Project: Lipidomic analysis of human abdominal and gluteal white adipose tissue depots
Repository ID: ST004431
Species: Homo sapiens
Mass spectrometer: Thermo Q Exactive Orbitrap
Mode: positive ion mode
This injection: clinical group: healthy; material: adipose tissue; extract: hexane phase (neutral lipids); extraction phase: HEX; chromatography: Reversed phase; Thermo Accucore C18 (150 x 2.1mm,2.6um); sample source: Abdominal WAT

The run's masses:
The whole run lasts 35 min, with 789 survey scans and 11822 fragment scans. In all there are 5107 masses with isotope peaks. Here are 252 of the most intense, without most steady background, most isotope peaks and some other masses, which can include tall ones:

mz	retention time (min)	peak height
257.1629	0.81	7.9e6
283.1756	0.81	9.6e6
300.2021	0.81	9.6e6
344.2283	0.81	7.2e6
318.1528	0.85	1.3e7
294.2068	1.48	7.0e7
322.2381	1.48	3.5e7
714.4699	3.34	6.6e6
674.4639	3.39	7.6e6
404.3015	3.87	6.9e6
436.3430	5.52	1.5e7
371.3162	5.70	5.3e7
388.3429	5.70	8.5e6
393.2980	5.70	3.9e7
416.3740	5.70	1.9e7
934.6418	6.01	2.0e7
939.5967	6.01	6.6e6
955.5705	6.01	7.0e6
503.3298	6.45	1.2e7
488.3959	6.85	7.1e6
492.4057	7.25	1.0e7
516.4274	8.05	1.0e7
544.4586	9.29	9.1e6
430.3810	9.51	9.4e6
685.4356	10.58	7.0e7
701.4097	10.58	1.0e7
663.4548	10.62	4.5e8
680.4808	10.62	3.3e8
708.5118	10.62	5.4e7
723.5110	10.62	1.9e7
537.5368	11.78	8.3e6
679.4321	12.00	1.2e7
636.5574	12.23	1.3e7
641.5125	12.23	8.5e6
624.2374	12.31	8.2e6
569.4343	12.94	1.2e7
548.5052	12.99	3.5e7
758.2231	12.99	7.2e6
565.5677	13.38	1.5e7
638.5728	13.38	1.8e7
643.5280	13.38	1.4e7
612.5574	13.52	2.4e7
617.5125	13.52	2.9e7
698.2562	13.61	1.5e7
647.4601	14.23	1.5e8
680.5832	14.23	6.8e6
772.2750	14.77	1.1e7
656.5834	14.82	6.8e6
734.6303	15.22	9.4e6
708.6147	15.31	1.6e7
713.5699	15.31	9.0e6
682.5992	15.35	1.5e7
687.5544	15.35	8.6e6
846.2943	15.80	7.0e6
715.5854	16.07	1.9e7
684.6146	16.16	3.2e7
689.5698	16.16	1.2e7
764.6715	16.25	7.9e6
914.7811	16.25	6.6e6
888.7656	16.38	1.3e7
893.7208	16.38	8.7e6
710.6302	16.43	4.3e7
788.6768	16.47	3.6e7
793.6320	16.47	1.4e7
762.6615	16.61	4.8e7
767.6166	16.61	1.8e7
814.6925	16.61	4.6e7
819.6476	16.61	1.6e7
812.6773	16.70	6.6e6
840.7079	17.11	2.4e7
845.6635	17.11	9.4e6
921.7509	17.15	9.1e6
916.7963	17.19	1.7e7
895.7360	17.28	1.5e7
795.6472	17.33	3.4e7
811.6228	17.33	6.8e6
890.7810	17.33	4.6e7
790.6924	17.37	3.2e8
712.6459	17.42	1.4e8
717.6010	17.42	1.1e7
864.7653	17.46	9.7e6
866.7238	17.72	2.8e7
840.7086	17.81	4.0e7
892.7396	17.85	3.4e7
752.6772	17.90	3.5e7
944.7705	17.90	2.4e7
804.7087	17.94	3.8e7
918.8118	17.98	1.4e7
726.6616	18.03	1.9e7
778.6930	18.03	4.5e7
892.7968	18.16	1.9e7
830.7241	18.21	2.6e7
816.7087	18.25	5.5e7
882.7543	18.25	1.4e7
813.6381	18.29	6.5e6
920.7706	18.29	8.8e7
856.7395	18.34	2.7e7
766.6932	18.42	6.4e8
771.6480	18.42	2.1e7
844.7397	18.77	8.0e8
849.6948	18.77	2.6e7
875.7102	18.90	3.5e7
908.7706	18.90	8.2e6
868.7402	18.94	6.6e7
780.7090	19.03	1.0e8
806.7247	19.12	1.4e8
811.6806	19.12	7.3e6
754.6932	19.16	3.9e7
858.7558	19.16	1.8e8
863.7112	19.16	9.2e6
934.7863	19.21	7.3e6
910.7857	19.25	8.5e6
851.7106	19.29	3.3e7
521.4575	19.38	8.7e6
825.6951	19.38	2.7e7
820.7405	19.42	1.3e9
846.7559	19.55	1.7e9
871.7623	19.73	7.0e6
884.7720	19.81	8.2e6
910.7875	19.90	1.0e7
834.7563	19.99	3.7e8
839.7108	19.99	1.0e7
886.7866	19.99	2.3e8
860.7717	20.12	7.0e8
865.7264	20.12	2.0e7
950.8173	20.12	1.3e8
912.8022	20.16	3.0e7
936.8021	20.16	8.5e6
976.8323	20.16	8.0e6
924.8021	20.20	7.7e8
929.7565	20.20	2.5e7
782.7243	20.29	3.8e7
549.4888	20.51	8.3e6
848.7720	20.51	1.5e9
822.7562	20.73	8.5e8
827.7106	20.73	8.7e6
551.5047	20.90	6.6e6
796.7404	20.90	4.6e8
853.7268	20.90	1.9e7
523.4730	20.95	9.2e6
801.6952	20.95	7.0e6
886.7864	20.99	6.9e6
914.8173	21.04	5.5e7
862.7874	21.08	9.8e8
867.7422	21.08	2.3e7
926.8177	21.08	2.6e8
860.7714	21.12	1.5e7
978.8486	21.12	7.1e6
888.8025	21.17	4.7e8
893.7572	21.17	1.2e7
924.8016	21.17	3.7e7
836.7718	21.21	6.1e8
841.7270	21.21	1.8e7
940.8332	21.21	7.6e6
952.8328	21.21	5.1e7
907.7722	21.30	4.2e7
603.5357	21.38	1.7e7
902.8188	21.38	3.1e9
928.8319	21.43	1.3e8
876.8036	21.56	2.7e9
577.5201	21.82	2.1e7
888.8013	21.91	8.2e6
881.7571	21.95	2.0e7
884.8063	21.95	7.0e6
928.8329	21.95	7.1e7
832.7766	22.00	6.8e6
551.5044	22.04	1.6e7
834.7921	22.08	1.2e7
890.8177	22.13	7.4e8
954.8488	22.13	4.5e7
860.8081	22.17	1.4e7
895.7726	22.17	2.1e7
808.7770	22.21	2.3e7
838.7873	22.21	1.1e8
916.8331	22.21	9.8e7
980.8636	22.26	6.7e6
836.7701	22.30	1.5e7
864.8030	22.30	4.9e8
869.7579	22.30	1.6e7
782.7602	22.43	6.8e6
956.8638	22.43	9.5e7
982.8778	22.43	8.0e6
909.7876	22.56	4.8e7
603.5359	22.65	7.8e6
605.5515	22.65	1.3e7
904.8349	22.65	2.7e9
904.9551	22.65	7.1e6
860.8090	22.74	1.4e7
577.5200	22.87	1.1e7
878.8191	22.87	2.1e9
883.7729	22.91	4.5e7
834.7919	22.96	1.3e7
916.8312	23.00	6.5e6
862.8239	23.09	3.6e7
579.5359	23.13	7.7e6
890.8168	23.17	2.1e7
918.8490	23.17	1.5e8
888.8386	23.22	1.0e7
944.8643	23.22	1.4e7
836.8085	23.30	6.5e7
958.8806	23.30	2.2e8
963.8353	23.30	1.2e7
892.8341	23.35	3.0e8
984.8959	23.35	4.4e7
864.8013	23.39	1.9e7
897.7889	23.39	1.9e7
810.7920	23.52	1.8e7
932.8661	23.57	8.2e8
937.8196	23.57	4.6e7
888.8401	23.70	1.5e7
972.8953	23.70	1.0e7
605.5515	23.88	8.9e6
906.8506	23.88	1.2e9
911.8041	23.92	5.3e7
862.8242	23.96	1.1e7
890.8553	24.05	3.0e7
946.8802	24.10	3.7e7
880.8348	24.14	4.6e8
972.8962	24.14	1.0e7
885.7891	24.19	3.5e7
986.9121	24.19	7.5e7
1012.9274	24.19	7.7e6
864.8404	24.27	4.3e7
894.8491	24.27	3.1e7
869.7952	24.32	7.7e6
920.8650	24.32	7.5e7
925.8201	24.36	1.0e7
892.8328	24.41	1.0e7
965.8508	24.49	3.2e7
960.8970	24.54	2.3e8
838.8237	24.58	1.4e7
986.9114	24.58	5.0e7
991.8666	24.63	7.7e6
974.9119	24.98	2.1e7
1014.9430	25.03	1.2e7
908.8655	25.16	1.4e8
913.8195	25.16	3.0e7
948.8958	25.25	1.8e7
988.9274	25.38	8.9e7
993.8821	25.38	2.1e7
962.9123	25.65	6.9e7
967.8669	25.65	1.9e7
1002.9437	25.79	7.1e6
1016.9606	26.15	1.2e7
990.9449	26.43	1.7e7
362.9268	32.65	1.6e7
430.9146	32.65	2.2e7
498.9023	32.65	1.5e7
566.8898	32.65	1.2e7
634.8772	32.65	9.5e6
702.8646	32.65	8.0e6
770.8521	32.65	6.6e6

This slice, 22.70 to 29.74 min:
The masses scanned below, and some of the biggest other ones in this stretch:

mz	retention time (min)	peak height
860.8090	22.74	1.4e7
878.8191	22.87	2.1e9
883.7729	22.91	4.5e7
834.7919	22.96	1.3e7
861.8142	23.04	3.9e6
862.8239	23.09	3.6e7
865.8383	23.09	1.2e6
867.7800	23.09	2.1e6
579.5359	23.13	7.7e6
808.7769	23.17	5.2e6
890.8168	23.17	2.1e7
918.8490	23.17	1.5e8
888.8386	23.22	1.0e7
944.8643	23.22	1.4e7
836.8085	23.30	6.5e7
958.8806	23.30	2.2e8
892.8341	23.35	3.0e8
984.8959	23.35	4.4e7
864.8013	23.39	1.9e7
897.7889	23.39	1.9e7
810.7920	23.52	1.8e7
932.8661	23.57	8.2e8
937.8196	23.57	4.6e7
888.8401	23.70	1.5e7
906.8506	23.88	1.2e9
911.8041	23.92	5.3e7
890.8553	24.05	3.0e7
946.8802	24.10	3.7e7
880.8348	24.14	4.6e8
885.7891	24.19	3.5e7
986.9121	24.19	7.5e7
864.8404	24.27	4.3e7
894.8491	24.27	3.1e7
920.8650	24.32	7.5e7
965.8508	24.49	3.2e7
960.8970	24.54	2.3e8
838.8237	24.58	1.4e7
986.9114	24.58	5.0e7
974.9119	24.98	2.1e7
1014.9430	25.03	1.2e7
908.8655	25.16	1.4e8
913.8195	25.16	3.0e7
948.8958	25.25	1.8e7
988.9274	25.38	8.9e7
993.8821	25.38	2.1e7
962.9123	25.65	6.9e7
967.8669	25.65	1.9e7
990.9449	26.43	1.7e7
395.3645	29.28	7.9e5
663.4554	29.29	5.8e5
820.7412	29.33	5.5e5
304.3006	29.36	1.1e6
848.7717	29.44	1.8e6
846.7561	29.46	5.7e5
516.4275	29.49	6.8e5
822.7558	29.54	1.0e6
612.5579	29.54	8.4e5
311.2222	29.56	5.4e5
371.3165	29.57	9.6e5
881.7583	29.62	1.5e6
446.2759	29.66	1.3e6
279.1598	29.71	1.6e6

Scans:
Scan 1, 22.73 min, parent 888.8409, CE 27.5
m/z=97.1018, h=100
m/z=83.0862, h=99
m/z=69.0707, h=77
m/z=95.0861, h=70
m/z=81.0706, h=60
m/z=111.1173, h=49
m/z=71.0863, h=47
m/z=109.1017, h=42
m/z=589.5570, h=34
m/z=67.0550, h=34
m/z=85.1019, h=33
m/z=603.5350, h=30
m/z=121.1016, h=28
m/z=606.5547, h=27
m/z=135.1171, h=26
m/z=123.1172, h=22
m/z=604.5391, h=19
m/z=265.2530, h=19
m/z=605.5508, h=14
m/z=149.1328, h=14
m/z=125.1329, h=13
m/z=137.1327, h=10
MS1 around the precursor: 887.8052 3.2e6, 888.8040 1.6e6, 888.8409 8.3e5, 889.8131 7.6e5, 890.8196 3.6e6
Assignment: Ion formula probably C57H110NO5+. The spectrum may be mixed.
Assigned peaks:
  67.0550 C5H7+
  69.0707 C5H9+
  71.0863 C5H11+
  81.0706 C6H9+
  83.0862 C6H11+
  85.1019 C6H13+
  95.0861 C7H11+
  97.1018 C7H13+
  109.1017 C8H13+
  111.1173 C8H15+
  125.1329 C9H17+
  265.2530 C18H33O+
  589.5570 C39H73O3+

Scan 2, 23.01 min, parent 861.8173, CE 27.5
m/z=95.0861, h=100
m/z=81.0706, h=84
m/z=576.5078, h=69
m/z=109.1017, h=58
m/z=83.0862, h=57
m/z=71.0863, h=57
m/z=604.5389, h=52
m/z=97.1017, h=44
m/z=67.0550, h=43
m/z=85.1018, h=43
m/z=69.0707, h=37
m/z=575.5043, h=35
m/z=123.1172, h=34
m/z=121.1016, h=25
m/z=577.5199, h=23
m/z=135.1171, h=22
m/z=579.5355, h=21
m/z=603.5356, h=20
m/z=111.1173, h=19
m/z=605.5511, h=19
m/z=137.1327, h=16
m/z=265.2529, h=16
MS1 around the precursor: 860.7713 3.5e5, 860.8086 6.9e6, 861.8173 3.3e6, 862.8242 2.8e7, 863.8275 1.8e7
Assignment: By mass alone: 111.1173 C8H15+, 109.1017 C8H13+, 97.1017 C7H13+, 95.0861 C7H11+, 85.1018 C6H13+, 83.0862 C6H11+, 81.0706 C6H9+, 71.0863 C5H11+, 69.0707 C5H9+, 67.0550 C5H7+. No formula scored well. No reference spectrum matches.

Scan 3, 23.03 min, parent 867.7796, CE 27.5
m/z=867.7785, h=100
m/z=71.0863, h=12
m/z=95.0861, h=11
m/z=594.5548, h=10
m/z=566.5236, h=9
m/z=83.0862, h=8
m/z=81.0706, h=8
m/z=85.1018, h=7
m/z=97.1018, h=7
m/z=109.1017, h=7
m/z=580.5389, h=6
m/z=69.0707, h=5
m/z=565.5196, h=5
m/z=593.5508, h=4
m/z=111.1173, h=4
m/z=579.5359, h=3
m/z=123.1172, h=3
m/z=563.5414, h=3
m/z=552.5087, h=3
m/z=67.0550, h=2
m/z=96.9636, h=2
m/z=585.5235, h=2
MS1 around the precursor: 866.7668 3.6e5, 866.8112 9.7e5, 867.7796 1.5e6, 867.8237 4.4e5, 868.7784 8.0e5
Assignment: Ion formula probably C55H104NaO5+.
Assigned peaks:
  67.0550 C5H7+
  69.0707 C5H9+
  71.0863 C5H11+
  81.0706 C6H9+
  83.0862 C6H11+
  85.1018 C6H13+
  95.0861 C7H11+
  97.1018 C7H13+
  109.1017 C8H13+
  111.1173 C8H15+
  565.5196 C34H70NaO4+
  585.5235 C37H70NaO3+
  593.5508 C36H74NaO4+
  867.7785 precursor

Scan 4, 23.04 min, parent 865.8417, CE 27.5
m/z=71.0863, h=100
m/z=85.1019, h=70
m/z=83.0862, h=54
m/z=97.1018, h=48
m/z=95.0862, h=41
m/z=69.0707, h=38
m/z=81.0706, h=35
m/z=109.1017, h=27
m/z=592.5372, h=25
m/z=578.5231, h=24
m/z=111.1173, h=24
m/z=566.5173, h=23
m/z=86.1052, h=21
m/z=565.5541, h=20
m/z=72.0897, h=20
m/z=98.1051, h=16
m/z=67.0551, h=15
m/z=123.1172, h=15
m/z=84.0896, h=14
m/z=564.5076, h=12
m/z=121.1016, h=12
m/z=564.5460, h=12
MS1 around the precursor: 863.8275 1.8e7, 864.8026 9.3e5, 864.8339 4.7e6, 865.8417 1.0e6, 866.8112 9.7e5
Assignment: By mass alone: 111.1173 C8H15+, 109.1017 C8H13+, 97.1018 C7H13+, 95.0862 C7H11+, 85.1019 C6H13+, 83.0862 C6H11+, 81.0706 C6H9+, 71.0863 C5H11+, 69.0707 C5H9+, 67.0551 C5H7+. No formula scored well. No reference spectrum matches.

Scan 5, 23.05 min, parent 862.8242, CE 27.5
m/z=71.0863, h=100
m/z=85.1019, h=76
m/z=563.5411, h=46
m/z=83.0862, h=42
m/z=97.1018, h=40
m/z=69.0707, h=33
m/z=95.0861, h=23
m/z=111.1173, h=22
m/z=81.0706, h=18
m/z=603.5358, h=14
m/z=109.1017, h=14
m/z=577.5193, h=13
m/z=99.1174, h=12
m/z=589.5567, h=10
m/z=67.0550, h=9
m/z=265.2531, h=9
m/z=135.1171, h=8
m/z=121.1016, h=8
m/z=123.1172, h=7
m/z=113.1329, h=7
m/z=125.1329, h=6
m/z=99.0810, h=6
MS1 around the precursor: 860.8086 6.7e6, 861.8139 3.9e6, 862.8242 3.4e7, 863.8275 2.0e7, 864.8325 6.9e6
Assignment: Ion formula probably C55H108NO5+.
Assigned peaks:
  67.0550 C5H7+
  69.0707 C5H9+
  71.0863 C5H11+
  81.0706 C6H9+
  83.0862 C6H11+
  85.1019 C6H13+
  95.0861 C7H11+
  97.1018 C7H13+
  99.0810 C6H11O+
  99.1174 C7H15+
  109.1017 C8H13+
  111.1173 C8H15+
  113.1329 C8H17+
  125.1329 C9H17+
  265.2531 C18H33O+
  563.5411 C37H71O3+
  589.5567 C39H73O3+

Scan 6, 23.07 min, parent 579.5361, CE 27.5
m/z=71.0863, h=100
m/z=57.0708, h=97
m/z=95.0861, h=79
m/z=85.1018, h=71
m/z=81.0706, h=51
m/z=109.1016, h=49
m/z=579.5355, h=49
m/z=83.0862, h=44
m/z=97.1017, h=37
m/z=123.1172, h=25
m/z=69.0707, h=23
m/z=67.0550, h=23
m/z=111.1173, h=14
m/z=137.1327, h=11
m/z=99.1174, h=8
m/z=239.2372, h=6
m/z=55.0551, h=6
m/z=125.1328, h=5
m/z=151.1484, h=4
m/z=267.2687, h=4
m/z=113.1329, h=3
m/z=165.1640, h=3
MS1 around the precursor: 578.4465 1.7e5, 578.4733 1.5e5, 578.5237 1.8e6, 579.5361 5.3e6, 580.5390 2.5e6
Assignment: Likely formula C37H72O5 ([M+H-H2O]+, ion C37H71O4+).
Assigned peaks:
  55.0551 C4H7+
  57.0708 C4H9+
  67.0550 C5H7+
  69.0707 C5H9+
  71.0863 C5H11+
  81.0706 C6H9+
  83.0862 C6H11+
  85.1018 C6H13+
  95.0861 C7H11+
  97.1017 C7H13+
  99.1174 C7H15+
  109.1016 C8H13+
  111.1173 C8H15+
  125.1328 C9H17+
  151.1484 C11H19+
  239.2372 C16H31O+
  579.5355 precursor

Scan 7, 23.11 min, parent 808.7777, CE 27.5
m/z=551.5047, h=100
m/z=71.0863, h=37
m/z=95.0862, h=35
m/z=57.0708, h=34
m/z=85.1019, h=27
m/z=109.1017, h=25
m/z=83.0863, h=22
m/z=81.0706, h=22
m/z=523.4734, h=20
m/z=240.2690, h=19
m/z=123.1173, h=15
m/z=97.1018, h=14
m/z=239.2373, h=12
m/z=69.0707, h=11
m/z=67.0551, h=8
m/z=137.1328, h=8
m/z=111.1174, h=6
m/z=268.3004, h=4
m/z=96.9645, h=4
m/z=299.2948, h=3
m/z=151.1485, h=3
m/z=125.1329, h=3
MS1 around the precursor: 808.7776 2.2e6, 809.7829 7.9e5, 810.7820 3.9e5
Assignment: Ion formula probably C51H102NO5+.
Assigned peaks:
  57.0708 C4H9+
  67.0551 C5H7+
  69.0707 C5H9+
  71.0863 C5H11+
  81.0706 C6H9+
  83.0863 C6H11+
  85.1019 C6H13+
  95.0862 C7H11+
  97.1018 C7H13+
  109.1017 C8H13+
  111.1174 C8H15+
  239.2373 C16H31O+
  240.2690 C16H34N+
  523.4734 C33H63O4+
  551.5047 C35H67O4+

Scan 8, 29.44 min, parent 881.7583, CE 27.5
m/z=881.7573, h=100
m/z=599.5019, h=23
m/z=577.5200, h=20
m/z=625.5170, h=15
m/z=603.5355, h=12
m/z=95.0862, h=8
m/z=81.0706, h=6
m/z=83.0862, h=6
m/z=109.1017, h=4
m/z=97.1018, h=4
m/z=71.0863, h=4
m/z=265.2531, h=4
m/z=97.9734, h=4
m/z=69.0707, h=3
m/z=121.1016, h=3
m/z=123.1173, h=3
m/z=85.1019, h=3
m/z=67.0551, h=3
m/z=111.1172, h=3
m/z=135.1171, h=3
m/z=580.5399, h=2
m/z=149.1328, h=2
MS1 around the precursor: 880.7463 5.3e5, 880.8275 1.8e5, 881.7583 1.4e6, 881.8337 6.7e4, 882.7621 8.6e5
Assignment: Likely formula C55H102O6 ([M+Na]+, ion C55H102NaO6+).
Assigned peaks:
  67.0551 C5H7+
  69.0707 C5H9+
  71.0863 C5H11+
  81.0706 C6H9+
  83.0862 C6H11+
  85.1019 C6H13+
  95.0862 C7H11+
  97.1018 C7H13+
  109.1017 C8H13+
  111.1172 C8H15+
  265.2531 C18H33O+
  599.5019 C37H68NaO4+
  881.7573 precursor

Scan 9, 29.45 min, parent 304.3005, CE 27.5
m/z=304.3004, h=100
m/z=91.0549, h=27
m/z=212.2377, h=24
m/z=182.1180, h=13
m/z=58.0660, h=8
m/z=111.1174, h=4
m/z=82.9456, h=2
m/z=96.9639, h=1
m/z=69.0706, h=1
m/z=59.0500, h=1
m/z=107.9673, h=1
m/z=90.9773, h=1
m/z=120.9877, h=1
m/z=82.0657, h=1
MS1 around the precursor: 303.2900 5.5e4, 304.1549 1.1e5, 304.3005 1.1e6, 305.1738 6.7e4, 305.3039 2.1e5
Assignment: [M]+ of C21H38N: Benzododecinium, CCCCCCCCCCCC[N+](C)(C)Cc1ccccc1, or an isomer much like it.
Assigned peaks:
  58.0660 C3H8N+
  91.0549 C7H7+
  111.1174 C8H15+
  212.2377 C14H30N+ (loss of C7H8)
  304.3004 precursor

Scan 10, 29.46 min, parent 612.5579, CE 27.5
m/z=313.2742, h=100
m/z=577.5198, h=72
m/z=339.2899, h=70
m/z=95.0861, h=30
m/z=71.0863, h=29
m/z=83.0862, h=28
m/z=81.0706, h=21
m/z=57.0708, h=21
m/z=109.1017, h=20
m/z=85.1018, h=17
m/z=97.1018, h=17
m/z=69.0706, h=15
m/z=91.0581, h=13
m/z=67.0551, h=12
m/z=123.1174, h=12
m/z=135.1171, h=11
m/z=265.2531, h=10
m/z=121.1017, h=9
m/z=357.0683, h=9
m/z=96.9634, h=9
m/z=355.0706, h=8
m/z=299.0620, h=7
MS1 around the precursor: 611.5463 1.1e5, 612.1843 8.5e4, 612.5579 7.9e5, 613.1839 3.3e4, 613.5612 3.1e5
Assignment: Level 3: DG 16:0_18:1 | C37H70O5 | [M+NH4]+.
Assigned peaks:
  57.0708 C4H9+
  67.0551 C5H7+
  69.0706 C5H9+
  71.0863 C5H11+
  81.0706 C6H9+
  83.0862 C6H11+
  85.1018 C6H13+
  95.0861 C7H11+
  97.1018 C7H13+
  109.1017 C8H13+
  265.2531 C18H33O+
  313.2742 C19H37O3+
  339.2899 C21H39O3+
  577.5198 C37H69O4+ (loss of H2O + NH3)

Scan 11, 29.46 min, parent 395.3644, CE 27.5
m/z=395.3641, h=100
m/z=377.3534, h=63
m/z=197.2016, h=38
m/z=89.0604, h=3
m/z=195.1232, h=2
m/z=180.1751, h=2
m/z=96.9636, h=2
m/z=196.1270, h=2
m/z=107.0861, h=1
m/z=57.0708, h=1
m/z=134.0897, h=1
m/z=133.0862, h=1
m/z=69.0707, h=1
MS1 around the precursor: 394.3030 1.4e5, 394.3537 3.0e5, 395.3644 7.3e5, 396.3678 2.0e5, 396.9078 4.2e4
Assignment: Ion formula probably C24H47N2O2+.
Assigned peaks:
  197.2016 C12H25N2+
  377.3534 C24H45N2O+ (loss of H2O)
  395.3641 precursor

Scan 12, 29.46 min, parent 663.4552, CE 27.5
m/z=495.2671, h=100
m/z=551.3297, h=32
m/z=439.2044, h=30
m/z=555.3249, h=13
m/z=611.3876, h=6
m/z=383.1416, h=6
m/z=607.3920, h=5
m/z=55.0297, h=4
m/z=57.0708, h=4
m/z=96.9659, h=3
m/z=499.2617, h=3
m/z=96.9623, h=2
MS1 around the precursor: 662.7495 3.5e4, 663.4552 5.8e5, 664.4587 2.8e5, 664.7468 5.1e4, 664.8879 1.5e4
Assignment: Level 2: Tris(2,4-di-tert-butylphenyl)phosphate | C42H63O4P | [M+H]+ | CC(C)(C)c1ccc(OP(=O)(Oc2ccc(C(C)(C)C)cc2C(C)(C)C)Oc2ccc(C(C)(C)C)cc2C(C)(C)C)c(C(C)(C)C)c1.
Assigned peaks:
  383.1416 C22H24O4P+
  439.2044 C26H32O4P+
  495.2671 C30H40O4P+
  551.3297 C34H48O4P+
  607.3920 C38H56O4P+ (loss of C4H8)

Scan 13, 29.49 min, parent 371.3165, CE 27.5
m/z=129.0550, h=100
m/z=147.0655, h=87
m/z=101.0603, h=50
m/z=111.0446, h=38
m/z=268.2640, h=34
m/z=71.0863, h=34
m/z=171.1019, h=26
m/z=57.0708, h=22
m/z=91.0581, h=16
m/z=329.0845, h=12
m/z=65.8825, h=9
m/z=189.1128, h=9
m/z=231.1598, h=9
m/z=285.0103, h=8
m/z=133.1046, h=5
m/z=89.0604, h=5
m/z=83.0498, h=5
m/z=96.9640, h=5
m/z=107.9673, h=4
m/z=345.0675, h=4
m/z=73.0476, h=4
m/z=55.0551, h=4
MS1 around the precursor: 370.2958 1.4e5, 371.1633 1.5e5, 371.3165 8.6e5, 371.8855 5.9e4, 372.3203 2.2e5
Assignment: Formula C22H42O4, ion [M+H]+. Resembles Di(2-ethylhexyl) adipate (CCCCC(CC)COC(=O)CCCCC(=O)OCC(CC)CCCC) but not peak for peak; possibly an isomer.
Assigned peaks:
  55.0551 C4H7+
  57.0708 C4H9+
  71.0863 C5H11+
  101.0603 C5H9O2+
  111.0446 C6H7O2+
  129.0550 C6H9O3+
  147.0655 C6H11O4+

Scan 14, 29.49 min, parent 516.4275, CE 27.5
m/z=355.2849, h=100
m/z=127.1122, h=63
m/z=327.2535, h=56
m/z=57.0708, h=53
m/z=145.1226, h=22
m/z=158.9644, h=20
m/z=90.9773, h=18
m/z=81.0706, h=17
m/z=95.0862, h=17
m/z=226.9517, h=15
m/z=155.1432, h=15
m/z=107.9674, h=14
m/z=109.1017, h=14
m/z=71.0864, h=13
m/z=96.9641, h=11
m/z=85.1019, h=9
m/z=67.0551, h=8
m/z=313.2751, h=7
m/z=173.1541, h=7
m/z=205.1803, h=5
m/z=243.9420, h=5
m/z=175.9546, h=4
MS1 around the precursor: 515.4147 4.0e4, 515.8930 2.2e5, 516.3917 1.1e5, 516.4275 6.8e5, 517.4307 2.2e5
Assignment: Likely formula C29H54O6 ([M+NH4]+, ion C29H58NO6+).
Assigned peaks:
  57.0708 C4H9+
  67.0551 C5H7+
  71.0864 C5H11+
  81.0706 C6H9+
  85.1019 C6H13+
  95.0862 C7H11+
  109.1017 C8H13+
  127.1122 C8H15O+
  145.1226 C8H17O2+
  155.1432 C10H19O+
  173.1541 C10H21O2+
  205.1803 C11H25O3+
  313.2751 C19H37O3+
  327.2535 C19H35O4+
  355.2849 C21H39O4+

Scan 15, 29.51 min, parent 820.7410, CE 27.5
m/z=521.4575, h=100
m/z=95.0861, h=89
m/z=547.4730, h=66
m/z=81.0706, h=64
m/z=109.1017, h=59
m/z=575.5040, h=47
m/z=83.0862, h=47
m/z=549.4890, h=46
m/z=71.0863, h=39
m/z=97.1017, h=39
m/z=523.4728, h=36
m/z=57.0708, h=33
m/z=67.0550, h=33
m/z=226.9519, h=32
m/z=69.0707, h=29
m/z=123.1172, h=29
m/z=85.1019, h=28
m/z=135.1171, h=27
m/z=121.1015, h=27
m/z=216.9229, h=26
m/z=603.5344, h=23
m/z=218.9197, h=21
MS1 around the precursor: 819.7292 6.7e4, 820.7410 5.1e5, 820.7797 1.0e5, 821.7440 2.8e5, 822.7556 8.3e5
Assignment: triacylglycerol; TG 48:2; C51H94O6; [M+NH4]+.
Assigned peaks:
  57.0708 C4H9+
  67.0550 C5H7+
  69.0707 C5H9+
  71.0863 C5H11+
  81.0706 C6H9+
  83.0862 C6H11+
  85.1019 C6H13+
  95.0861 C7H11+
  97.1017 C7H13+
  109.1017 C8H13+
  521.4575 C33H61O4+
  523.4728 C33H63O4+
  547.4730 C35H63O4+
  549.4890 C35H65O4+
  575.5040 C37H67O4+

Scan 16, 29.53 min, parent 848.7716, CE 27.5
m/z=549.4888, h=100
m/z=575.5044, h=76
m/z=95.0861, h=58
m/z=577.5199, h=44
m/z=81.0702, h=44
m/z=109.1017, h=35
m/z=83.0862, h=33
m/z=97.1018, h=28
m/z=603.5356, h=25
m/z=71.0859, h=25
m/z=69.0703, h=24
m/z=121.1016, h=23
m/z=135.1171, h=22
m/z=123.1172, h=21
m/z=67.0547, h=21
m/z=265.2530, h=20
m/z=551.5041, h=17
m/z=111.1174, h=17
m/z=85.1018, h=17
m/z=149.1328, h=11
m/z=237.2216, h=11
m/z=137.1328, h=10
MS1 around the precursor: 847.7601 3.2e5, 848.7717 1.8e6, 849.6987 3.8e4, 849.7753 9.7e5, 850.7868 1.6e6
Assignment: [M+NH4]+ of TG 50:2, C53H98O6 (rule-based lipid annotation). Only the total of carbons and double bonds is known.
Assigned peaks:
  67.0547 C5H7+
  69.0703 C5H9+
  71.0859 C5H11+
  81.0702 C6H9+
  83.0862 C6H11+
  85.1018 C6H13+
  95.0861 C7H11+
  97.1018 C7H13+
  109.1017 C8H13+
  111.1174 C8H15+
  237.2216 C16H29O+
  265.2530 C18H33O+
  549.4888 C35H65O4+
  551.5041 C35H67O4+
  575.5044 C37H67O4+
  577.5199 C37H69O4+
  603.5356 C39H71O4+

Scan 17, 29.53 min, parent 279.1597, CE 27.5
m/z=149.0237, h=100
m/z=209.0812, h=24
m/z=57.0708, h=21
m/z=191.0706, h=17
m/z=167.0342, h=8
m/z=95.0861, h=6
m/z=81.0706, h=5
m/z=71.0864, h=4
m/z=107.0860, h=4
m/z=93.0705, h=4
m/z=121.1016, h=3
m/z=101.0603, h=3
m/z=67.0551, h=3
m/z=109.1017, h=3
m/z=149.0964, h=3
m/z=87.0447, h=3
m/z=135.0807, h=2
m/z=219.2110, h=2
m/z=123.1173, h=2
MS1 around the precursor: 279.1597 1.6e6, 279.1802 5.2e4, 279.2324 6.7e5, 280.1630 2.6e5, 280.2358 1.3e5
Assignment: Likely formula C16H22O4 ([M+H]+, ion C16H23O4+). Class: Benzene and substituted derivatives.
Assigned peaks:
  57.0708 C4H9+
  71.0864 C5H11+
  81.0706 C6H9+
  95.0861 C7H11+
  107.0860 C8H11+
  149.0237 C8H5O3+
  167.0342 C8H7O4+
  191.0706 C11H11O3+ (loss of C5H12O)
  209.0812 C11H13O4+ (loss of C5H10)
Possible structures for C16H22O4 [M+H]+ (probability):
  2-O-pentan-2-yl 1-O-propyl benzene-1,2-dicarboxylate, CCCOC(=O)c1ccccc1C(=O)OC(C)CCC: 0.06
  Dibutyl phthalate, CCCCOC(=O)c1ccccc1C(=O)OCCCC: 0.04
  Diisobutyl phthalate, CC(C)COC(=O)c1ccccc1C(=O)OCC(C)C: 0.03
  not listed: 0.87

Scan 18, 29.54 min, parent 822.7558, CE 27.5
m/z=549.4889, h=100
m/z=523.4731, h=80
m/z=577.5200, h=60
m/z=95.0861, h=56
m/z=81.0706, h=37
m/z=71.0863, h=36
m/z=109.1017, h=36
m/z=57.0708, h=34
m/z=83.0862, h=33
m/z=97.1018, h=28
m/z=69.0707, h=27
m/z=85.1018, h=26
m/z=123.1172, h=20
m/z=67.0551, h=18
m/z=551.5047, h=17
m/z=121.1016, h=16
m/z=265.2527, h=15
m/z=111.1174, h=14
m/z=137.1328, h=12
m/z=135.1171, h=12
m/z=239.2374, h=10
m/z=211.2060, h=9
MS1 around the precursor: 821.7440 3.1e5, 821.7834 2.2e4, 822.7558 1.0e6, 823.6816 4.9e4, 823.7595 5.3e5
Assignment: triacylglycerol; TG 48:1; C51H96O6; [M+NH4]+. Only the total of carbons and double bonds is known.
Assigned peaks:
  57.0708 C4H9+
  67.0551 C5H7+
  69.0707 C5H9+
  71.0863 C5H11+
  81.0706 C6H9+
  83.0862 C6H11+
  85.1018 C6H13+
  95.0861 C7H11+
  97.1018 C7H13+
  109.1017 C8H13+
  111.1174 C8H15+
  211.2060 C14H27O+
  239.2374 C16H31O+
  523.4731 C33H63O4+
  549.4889 C35H65O4+
  551.5047 C35H67O4+
  577.5200 C37H69O4+

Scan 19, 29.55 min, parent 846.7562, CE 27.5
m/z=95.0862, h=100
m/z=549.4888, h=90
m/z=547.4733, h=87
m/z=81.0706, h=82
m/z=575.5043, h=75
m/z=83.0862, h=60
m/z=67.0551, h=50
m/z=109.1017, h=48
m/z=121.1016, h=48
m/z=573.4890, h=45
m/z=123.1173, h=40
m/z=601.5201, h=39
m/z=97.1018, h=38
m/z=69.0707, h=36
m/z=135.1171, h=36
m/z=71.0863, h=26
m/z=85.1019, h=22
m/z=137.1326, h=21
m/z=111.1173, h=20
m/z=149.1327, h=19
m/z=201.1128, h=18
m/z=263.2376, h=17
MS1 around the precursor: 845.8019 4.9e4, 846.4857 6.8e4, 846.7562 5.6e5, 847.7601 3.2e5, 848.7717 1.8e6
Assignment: triacylglycerol; TG 50:3; C53H96O6; [M+NH4]+.
Assigned peaks:
  67.0551 C5H7+
  69.0707 C5H9+
  71.0863 C5H11+
  81.0706 C6H9+
  83.0862 C6H11+
  85.1019 C6H13+
  95.0862 C7H11+
  97.1018 C7H13+
  109.1017 C8H13+
  111.1173 C8H15+
  201.1128 C10H17O4+
  263.2376 C18H31O+
  547.4733 C35H63O4+
  549.4888 C35H65O4+
  573.4890 C37H65O4+
  575.5043 C37H67O4+
  601.5201 C39H69O4+

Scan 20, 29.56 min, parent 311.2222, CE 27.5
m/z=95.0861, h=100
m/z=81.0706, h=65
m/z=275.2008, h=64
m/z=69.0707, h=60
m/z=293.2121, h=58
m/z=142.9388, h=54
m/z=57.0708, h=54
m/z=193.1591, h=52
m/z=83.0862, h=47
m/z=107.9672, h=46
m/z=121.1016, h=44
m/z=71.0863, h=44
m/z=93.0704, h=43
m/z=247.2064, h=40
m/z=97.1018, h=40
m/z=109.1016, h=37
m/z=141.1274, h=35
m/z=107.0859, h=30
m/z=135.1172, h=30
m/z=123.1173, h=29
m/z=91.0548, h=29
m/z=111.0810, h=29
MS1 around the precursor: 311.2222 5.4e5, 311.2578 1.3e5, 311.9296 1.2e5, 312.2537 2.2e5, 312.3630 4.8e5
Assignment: Ion formula C18H31O4+; adduct and structure open.
Assigned peaks:
  57.0708 C4H9+
  69.0707 C5H9+
  71.0863 C5H11+
  81.0706 C6H9+
  83.0862 C6H11+
  91.0548 C7H7+
  93.0704 C7H9+
  95.0861 C7H11+
  97.1018 C7H13+
  107.0859 C8H11+
  109.1016 C8H13+
  111.0810 C7H11O+
  141.1274 C9H17O+
  193.1591 C13H21O+
  247.2064 C17H27O+ (loss of CH2O2 + H2O)
  293.2121 C18H29O3+ (loss of H2O)

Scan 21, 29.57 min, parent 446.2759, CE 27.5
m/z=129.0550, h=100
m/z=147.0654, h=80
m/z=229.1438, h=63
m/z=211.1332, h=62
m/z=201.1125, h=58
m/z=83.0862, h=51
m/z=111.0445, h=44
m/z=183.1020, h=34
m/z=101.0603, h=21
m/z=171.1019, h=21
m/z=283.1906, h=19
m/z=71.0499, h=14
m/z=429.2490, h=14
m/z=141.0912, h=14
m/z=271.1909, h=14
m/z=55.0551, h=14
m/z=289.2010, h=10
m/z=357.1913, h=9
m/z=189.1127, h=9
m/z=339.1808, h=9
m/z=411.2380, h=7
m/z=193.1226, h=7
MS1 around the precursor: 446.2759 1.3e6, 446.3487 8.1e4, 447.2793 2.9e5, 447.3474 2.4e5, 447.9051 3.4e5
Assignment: Likely formula C22H36O8 ([M+NH4]+, ion C22H40NO8+).
Assigned peaks:
  55.0551 C4H7+
  71.0499 C4H7O+
  83.0862 C6H11+
  101.0603 C5H9O2+
  111.0445 C6H7O2+
  129.0550 C6H9O3+
  141.0912 C8H13O2+
  147.0654 C6H11O4+
  171.1019 C9H15O3+
  183.1020 C10H15O3+
  189.1127 C9H17O4+
  193.1226 C12H17O2+
  201.1125 C10H17O4+
  211.1332 C12H19O3+
  229.1438 C12H21O4+
  271.1909 C15H27O4+
  357.1913 C18H29O7+ (loss of C4H11NO)
  429.2490 C22H37O8+ (loss of NH3)
Possible structures for C22H36O8 [M+NH4]+ (probability):
  O=C1CCCCC(=O)OCCCCOC(=O)CCCCC(=O)OCCCCCCO1 (in silico): 0.09
  CC1(C)COC(=O)CCCCC(=O)OCC(C)(C)COC(=O)CCCCC(=O)OC1: 0.04
  O=C1CCCCCCC(=O)OCCCCOC(=O)CCCCC(=O)OCCCCO1 (in silico): 0.03
  not listed: 0.84

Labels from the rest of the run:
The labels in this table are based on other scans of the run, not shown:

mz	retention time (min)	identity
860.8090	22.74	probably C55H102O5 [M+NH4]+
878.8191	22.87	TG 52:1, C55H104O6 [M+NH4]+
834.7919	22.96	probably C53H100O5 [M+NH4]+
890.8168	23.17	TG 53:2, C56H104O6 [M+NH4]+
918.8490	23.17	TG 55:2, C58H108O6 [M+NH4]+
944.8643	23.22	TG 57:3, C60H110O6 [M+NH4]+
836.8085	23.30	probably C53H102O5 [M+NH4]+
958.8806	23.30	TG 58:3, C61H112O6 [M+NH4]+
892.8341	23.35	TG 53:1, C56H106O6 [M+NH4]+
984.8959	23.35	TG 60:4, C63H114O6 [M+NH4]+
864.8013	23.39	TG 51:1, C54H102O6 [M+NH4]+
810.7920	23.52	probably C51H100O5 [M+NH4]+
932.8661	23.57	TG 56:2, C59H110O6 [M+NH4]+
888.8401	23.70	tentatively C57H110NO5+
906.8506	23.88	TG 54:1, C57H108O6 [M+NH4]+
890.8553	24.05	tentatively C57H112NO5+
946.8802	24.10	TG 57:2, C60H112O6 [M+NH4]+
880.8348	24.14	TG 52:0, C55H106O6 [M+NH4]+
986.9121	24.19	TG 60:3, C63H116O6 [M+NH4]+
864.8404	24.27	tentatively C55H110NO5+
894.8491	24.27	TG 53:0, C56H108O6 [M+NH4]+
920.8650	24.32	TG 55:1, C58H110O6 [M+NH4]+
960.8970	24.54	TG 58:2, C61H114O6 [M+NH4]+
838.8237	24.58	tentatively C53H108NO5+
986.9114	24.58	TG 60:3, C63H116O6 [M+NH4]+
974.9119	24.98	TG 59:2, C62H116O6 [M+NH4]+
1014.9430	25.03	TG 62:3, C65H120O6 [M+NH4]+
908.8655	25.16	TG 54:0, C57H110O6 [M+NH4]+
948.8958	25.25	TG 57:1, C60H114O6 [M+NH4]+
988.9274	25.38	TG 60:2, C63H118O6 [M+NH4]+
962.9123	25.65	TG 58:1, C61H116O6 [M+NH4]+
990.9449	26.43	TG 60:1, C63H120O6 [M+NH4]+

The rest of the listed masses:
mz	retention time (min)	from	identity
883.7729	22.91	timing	probably [M+Na]+ of the molecule that gives 878.8191 (TG 52:1)
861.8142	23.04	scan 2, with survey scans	probably an isotope peak of 860.8088
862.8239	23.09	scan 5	tentatively C55H108NO5+
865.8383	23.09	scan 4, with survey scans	probably an isotope peak of 862.8239
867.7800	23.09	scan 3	tentatively C55H104NaO5+
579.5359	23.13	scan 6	probably C37H72O5 [M+H-H2O]+
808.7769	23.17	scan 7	tentatively C51H102NO5+
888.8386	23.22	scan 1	tentatively C57H110NO5+ (the spectrum may be mixed)
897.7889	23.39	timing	probably [M+Na]+ of the molecule that gives 892.8341 (TG 53:1)
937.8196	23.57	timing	probably [M+Na]+ of the molecule that gives 932.8661 (TG 56:2)
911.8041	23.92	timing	probably [M+Na]+ of the molecule that gives 906.8506 (TG 54:1)
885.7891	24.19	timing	probably [M+Na]+ of the molecule that gives 880.8348 (TG 52:0)
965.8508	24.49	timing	probably [M+Na]+ of the molecule that gives 960.8970 (TG 58:2)
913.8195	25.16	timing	probably [M+Na]+ of the molecule that gives 908.8655 (TG 54:0)
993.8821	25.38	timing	probably [M+Na]+ of the molecule that gives 988.9274 (TG 60:2)
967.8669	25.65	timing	probably [M+Na]+ of the molecule that gives 962.9123 (TG 58:1)
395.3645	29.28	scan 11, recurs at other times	tentatively C24H47N2O2+ (perhaps background, or a peak's tail)
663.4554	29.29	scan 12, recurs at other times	putatively Tris(2,4-di-tert-butylphenyl)phosphate, C42H63O4P [M+H]+, usually a lab contaminant (perhaps background, or a peak's tail)
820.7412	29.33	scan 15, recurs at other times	TG 48:2, C51H94O6 [M+NH4]+ (perhaps background, or a peak's tail)
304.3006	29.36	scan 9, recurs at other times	Benzododecinium or an isomer, C21H38N [M]+, usually a lab contaminant (perhaps background, or a peak's tail)
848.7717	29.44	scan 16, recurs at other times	TG 50:2, C53H98O6 [M+NH4]+ (perhaps background, or a peak's tail)
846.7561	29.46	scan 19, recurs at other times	TG 50:3, C53H96O6 [M+NH4]+ (perhaps background, or a peak's tail)
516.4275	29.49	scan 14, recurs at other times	probably C29H54O6 [M+NH4]+ (perhaps background, or a peak's tail)
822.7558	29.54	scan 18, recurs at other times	TG 48:1, C51H96O6 [M+NH4]+ (perhaps background, or a peak's tail)
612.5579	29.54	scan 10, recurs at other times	DG 16:0_18:1, C37H70O5 [M+NH4]+ (perhaps background, or a peak's tail)
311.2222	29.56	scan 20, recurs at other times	C18H31O4+ (perhaps background, or a peak's tail)
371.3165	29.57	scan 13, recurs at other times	tentatively Di(2-ethylhexyl) adipate or an isomer, C22H42O4 [M+H]+, usually a lab contaminant (perhaps background, or a peak's tail)
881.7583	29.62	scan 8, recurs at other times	probably C55H102O6 [M+Na]+ (perhaps background, or a peak's tail)
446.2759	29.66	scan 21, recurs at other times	probably C22H36O8 [M+NH4]+ (perhaps background, or a peak's tail)
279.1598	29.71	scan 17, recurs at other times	probably C16H22O4 [M+H]+ (perhaps background, or a peak's tail)

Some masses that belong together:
- At 22.87 min, 2 masses probably come from one molecule, TG 52:1 (C55H104O6): 878.8191 [M+NH4]+ and 883.7729 [M+Na]+.
- At 23.35 min, 2 masses probably come from one molecule, TG 53:1 (C56H106O6): 892.8341 [M+NH4]+ and 897.7889 [M+Na]+.
- At 23.57 min, 2 masses probably come from one molecule, TG 56:2 (C59H110O6): 932.8661 [M+NH4]+ and 937.8196 [M+Na]+.
- At 23.88 min, 2 masses probably come from one molecule, TG 54:1 (C57H108O6): 906.8506 [M+NH4]+ and 911.8041 [M+Na]+.
- At 24.14 min, 2 masses probably come from one molecule, TG 52:0 (C55H106O6): 880.8348 [M+NH4]+ and 885.7891 [M+Na]+.
- At 24.54 min, 2 masses probably come from one molecule, TG 58:2 (C61H114O6): 960.8970 [M+NH4]+ and 965.8508 [M+Na]+.
- At 25.16 min, 2 masses probably come from one molecule, TG 54:0 (C57H110O6): 908.8655 [M+NH4]+ and 913.8195 [M+Na]+.
- At 25.38 min, 2 masses probably come from one molecule, TG 60:2 (C63H118O6): 988.9274 [M+NH4]+ and 993.8821 [M+Na]+.
- At 25.65 min, 2 masses probably come from one molecule, TG 58:1 (C61H116O6): 962.9123 [M+NH4]+ and 967.8669 [M+Na]+.